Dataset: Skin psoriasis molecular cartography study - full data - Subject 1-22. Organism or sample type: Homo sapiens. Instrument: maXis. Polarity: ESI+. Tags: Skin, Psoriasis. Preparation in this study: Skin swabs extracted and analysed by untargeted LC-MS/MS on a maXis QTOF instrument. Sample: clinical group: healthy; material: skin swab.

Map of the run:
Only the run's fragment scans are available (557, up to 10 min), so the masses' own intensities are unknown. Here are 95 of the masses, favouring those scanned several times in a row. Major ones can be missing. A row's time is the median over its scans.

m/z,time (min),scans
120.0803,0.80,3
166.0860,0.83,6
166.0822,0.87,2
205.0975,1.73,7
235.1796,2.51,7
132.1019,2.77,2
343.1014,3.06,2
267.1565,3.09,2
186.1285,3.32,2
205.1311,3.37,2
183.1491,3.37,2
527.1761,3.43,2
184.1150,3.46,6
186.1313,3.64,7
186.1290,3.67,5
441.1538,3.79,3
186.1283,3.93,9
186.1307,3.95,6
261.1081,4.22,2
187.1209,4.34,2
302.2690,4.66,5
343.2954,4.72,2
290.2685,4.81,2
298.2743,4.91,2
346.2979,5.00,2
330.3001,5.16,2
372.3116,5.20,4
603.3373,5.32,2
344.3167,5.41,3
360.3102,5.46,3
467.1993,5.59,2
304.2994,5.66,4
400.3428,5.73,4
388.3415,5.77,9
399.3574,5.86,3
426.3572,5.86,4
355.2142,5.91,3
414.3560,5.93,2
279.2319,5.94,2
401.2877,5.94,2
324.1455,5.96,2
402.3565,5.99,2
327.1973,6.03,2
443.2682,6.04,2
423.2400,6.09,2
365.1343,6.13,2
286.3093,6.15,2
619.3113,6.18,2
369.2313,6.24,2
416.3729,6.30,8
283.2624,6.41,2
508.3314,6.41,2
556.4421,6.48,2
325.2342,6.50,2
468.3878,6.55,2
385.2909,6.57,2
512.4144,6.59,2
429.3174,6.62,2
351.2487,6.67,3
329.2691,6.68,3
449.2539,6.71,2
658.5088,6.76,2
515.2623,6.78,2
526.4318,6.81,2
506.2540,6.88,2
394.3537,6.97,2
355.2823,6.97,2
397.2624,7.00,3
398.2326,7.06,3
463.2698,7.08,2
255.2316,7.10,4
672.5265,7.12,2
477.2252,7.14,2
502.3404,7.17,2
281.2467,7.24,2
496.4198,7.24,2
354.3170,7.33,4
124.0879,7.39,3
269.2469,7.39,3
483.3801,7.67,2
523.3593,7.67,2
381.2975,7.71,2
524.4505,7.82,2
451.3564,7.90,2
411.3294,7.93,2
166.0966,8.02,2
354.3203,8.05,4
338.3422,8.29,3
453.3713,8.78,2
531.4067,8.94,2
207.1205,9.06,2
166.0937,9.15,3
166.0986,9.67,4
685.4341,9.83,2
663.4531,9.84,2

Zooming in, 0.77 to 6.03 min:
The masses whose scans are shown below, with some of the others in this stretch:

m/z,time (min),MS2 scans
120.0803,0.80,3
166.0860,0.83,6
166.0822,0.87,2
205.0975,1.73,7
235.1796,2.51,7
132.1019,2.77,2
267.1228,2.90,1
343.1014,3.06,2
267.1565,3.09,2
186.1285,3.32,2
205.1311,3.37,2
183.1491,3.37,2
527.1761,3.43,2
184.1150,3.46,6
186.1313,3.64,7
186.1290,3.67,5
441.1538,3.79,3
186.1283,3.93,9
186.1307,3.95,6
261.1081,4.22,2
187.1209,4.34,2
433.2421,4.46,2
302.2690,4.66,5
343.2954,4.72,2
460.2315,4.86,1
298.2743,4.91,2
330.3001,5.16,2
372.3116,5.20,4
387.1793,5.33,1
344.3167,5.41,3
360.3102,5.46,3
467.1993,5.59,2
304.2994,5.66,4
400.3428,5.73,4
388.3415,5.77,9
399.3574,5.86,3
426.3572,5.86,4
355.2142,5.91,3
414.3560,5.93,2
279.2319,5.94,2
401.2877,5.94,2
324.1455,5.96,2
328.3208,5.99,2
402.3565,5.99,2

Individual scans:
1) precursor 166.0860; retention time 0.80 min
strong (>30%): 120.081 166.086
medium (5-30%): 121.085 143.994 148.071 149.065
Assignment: C9H12NO2+; most likely C9H11NO2 as [M+H]+. No structure assigned. (p = 0.97).
Peak assignments:
  120.081 C8H10N+ loss of CH2O2
  166.086 C9H12NO2+ (precursor)
Structure candidates for C9H11NO2 [M+H]+, most likely first:
  Atrolactamide, CC(O)(C(N)=O)c1ccccc1 (0.37)
  other (0.63)

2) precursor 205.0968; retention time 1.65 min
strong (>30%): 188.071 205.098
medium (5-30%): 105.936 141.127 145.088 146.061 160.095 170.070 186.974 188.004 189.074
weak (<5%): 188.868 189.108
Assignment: Best structure, with high confidence: Tryptophan, NC(Cc1c[nH]c2ccccc12)C(=O)O (C11H12N2O2, [M+H]+). (p = 0.92). Class: Indoles and derivatives.
Peak assignments:
  145.088 C10H11N+•
  146.061 C9H8NO+ loss of C2H5NO
  188.071 C11H10NO2+ loss of NH3
  205.098 C11H13N2O2+ (precursor)
Structure candidates for C11H12N2O2 [M+H]+, most likely first:
  Tryptophan, NC(Cc1c[nH]c2ccccc12)C(=O)O (0.92)
  other (0.08)

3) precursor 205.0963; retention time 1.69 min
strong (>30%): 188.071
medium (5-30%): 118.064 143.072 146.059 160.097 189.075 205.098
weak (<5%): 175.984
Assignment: Best structure, with high confidence: Tryptophan, NC(Cc1c[nH]c2ccccc12)C(=O)O (C11H12N2O2, [M+H]+). (p = 0.96).
Peak assignments:
  118.064 C8H8N+ from *c1c[nH]c2ccccc12
  146.059 C9H8NO+ loss of C2H5NO
  188.071 C11H10NO2+ loss of NH3
  205.098 C11H13N2O2+ (precursor)
Structure candidates for C11H12N2O2 [M+H]+, most likely first:
  Tryptophan, NC(Cc1c[nH]c2ccccc12)C(=O)O (0.96)
  other (0.04)

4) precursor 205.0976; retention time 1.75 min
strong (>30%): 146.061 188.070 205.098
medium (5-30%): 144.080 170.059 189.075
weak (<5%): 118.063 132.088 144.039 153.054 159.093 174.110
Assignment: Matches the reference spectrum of Tryptophan. Formula C11H12N2O2, ion [M+H]+, structure NC(Cc1c[nH]c2ccccc12)C(=O)O. Alternative with the same formula: O=C(O)CNCc1c[nH]c2ccccc12.
Peak assignments:
  144.080 C10H10N+ loss of CH3NO2
  170.059 C11H8NO+ loss of H2O + NH3
  188.070 C11H10NO2+ loss of NH3
  205.098 C11H13N2O2+ (precursor)

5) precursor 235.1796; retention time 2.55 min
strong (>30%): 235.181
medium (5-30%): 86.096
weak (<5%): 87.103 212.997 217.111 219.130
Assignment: C14H23N2O+; most likely C14H22N2O as [M+H]+. No structure assigned. (p = 0.98).
Peak assignments:
  86.096 C5H12N+ loss of C9H11NO
  235.181 C14H23N2O+ (precursor)

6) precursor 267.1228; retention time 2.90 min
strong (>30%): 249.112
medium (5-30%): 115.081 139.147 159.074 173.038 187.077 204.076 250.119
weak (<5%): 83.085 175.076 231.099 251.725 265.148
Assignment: C14H19O5+; most likely C14H18O5 as [M+H]+. No structure assigned. (p = 0.95).
Peak assignments:
  249.112 C14H17O4+ loss of H2O
  250.119 C14H18O4+•

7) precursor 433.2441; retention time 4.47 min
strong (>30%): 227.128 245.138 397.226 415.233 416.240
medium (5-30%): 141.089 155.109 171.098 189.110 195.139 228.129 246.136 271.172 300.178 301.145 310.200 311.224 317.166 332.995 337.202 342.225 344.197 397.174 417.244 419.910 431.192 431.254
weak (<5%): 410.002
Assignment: Ion formula probably C21H37O9+.
Peak assignments:
  195.139 C12H19O2+
  227.128 C12H19O4+
  245.138 C12H21O5+ loss of C9H16O4
  301.145 C18H21O4+
  337.202 C19H29O5+
  415.233 C21H35O8+ loss of H2O

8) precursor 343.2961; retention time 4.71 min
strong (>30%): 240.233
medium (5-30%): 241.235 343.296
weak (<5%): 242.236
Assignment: Composition C19H39N2O3+; not identified further. (p = 1.00).
Peak assignments:
  240.233 C15H30NO+ loss of C4H9NO2
  343.296 C19H39N2O3+ (precursor)

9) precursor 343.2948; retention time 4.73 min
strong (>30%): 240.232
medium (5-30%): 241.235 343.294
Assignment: Composition C19H39N2O3+; not identified further. (p = 1.00).
Peak assignments:
  240.232 C15H30NO+ loss of C4H9NO2
  343.294 C19H39N2O3+ (precursor)

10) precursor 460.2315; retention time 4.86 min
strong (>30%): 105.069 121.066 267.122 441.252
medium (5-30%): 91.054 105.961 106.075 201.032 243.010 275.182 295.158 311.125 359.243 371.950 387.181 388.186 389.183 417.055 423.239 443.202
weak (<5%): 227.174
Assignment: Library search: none. No confident formula. Losses from the precursor: NH3 to 443.202. By mass alone: 105.069 C8H9+, 91.054 C7H7+. Possible markers: 91.054 (benzyl or tropylium).

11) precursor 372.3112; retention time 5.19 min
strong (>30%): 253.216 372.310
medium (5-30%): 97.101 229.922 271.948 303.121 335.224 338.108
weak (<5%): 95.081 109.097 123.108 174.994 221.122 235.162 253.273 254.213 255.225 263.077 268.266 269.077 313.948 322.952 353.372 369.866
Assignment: Composition C21H42NO4+; not identified further. (p = 0.95).
Peak assignments:
  97.101 C7H13+
  253.216 C16H29O2+ loss of C5H13NO2
  254.213 C15H28NO2+ loss of C6H14O2
  372.310 C21H42NO4+ (precursor)

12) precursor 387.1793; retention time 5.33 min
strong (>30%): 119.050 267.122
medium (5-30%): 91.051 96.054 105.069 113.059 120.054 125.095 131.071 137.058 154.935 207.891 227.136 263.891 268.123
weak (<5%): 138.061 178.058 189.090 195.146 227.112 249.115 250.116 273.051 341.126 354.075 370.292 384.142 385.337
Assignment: C22H27O6+; most likely C22H26O6 as [M+H]+. No structure assigned. (p = 0.93).
Peak assignments:
  105.069 C8H9+
  113.059 C6H9O2+
  119.050 C8H7O+
  125.095 C8H13O+
  131.071 C6H11O3+
  189.090 C12H13O2+ loss of C10H14O4
  267.122 C14H19O5+ loss of C8H8O
Structure candidates for C22H26O6 [M+H]+, most likely first:
  Cc1ccc(C2OC3COC(c4ccc(C)cc4)OC3C(C(O)CO)O2)cc1 (0.25)
  Cc1ccc(C2OCC(C(O)C(O)C3COC(c4ccc(C)cc4)O3)O2)cc1 (0.15)
  other (0.60)

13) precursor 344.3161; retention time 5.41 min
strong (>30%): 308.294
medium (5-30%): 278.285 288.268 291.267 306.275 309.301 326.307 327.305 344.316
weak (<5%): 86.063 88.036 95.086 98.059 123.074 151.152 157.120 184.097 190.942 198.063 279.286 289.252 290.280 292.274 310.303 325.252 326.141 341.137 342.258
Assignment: C20H42NO3+; most likely C20H41NO3 as [M+H]+. No structure assigned. (p = 0.94).
Peak assignments:
  278.285 C19H36N+
  291.267 C20H35O+ loss of 2 H2O + NH3
  308.294 C20H38NO+ loss of 2 H2O
  326.307 C20H40NO2+ loss of H2O
  344.316 C20H42NO3+ (precursor)

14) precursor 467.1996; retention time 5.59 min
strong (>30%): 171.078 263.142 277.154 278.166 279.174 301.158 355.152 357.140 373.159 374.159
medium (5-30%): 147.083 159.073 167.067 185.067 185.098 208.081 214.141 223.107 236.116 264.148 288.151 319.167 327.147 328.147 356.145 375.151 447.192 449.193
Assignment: Clobetasol propionate, CCC(=O)OC1(C(=O)CCl)C(C)CC2C3CCC4=CC(=O)C=CC4(C)C3(F)C(O)CC21C or a close isomer (C25H32ClFO5, [M+H]+). (p = 0.94).
Peak assignments:
  147.083 C7H12FO2+
  185.098 C10H14FO2+
  277.154 C14H26ClO3+ loss of C11H7FO2
  288.151 C18H21FO2+•
  357.140 C22H23ClFO+
  447.192 C25H32ClO5+ loss of HF
Structure candidates for C25H32ClFO5 [M+H]+, most likely first:
  Clobetasol propionate, CCC(=O)OC1(C(=O)CCl)C(C)CC2C3CCC4=CC(=O)C=CC4(C)C3(F)C(O)CC21C (0.42)
  CCC(=O)OC1(C(=O)CCl)C(C)CC2C3CC(F)C4=CC(=O)CCC4(C)C34OC4CC21C (0.05)
  CCC(=O)OC1(C(=O)CCl)C(C)CC2C3CC(F)C4=CC(=O)C=CC4(C)C3C(O)CC21C (0.04)
  CCC(=O)OC1(C)C(C)CC2C3CCC4=CC(=O)C=CC4(C)C3(F)C(O)CC21C(=O)CCl (0.04)
  other (0.45)

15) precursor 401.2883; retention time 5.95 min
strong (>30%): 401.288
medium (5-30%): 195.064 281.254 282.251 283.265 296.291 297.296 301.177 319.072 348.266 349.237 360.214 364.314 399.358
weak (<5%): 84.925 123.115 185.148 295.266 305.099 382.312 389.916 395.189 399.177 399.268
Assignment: Ion formula probably C20H42NaO6+. Another ion of the same compound would help confirm this.

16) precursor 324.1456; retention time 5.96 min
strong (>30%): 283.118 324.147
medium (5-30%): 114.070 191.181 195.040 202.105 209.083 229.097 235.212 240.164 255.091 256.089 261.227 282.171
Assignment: Composition C17H18N5O2+; not identified further. (p = 1.00).
Peak assignments:
  229.097 C13H13N2O2+ loss of C4H5N3
  283.118 C15H15N4O2+ loss of C2H3N
  324.147 C17H18N5O2+ (precursor)

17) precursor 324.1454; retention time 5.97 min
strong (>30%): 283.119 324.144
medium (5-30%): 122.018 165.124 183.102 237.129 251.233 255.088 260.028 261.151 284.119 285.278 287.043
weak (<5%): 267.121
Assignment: Composition C17H18N5O2+; not identified further.

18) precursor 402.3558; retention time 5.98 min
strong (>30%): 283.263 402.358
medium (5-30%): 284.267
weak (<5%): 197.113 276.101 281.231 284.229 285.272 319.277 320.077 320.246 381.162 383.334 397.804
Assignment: Composition C23H48NO4+; not identified further. This scan alone may not settle the call. (p = 0.92).
Peak assignments:
  283.263 C18H35O2+ loss of C5H13NO2
  402.358 C23H48NO4+ (precursor)

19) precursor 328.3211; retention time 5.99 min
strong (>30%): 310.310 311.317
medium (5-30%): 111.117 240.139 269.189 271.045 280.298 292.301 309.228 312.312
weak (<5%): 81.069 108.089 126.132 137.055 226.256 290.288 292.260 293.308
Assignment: Composition C20H42NO2+; not identified further. (p = 0.99).
Peak assignments:
  81.069 C6H9+
  111.117 C8H15+
  280.298 C19H38N+ loss of CH4O2
  292.301 C20H38N+ loss of 2 H2O
  310.310 C20H40NO+ loss of H2O
Structure candidates for C20H41NO2 [M+H]+, most likely first:
  N,N-Dimethylsphingosine, CCCCCCCCCCCCCC=CC(O)C(CO)N(C)C (0.14)
  2-(methylamino)nonadec-4-ene-1,3-diol, CCCCCCCCCCCCCCC=CC(O)C(CO)NC (0.05)
  other (0.81)

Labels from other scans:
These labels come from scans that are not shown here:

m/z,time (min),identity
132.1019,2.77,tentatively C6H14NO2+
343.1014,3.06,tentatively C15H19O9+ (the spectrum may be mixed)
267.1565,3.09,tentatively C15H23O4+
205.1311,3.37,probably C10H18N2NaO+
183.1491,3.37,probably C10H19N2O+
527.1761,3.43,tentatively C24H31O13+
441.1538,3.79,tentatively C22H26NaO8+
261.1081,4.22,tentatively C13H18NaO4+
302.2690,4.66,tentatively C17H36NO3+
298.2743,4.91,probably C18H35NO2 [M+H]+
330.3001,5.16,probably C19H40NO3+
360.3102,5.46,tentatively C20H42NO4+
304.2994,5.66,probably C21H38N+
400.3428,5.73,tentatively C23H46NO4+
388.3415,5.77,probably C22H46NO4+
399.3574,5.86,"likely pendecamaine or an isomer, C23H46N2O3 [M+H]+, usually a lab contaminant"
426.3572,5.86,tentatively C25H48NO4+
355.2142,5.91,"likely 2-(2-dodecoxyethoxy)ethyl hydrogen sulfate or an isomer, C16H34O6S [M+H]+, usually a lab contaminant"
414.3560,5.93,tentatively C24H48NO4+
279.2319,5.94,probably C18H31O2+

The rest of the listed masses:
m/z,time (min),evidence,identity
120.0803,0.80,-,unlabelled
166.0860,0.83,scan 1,probably C9H11NO2 [M+H]+
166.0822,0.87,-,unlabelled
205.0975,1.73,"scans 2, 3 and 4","Tryptophan, C11H12N2O2 [M+H]+"
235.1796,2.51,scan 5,probably C14H22N2O [M+H]+
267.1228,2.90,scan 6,probably C14H18O5 [M+H]+
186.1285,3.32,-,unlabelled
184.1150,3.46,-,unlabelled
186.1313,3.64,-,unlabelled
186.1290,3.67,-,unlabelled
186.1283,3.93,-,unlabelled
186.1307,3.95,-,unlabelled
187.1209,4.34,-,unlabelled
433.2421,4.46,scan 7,tentatively C21H37O9+
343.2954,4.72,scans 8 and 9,C19H39N2O3+
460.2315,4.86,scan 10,unlabelled
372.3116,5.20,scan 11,C21H42NO4+
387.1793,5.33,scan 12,probably C22H26O6 [M+H]+
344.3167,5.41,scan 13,probably C20H41NO3 [M+H]+
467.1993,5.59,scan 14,"Clobetasol propionate or an isomer, C25H32ClFO5 [M+H]+"
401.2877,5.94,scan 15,tentatively C20H42NaO6+
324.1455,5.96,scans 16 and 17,C17H18N5O2+
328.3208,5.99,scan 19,C20H42NO2+
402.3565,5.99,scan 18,probably C23H48NO4+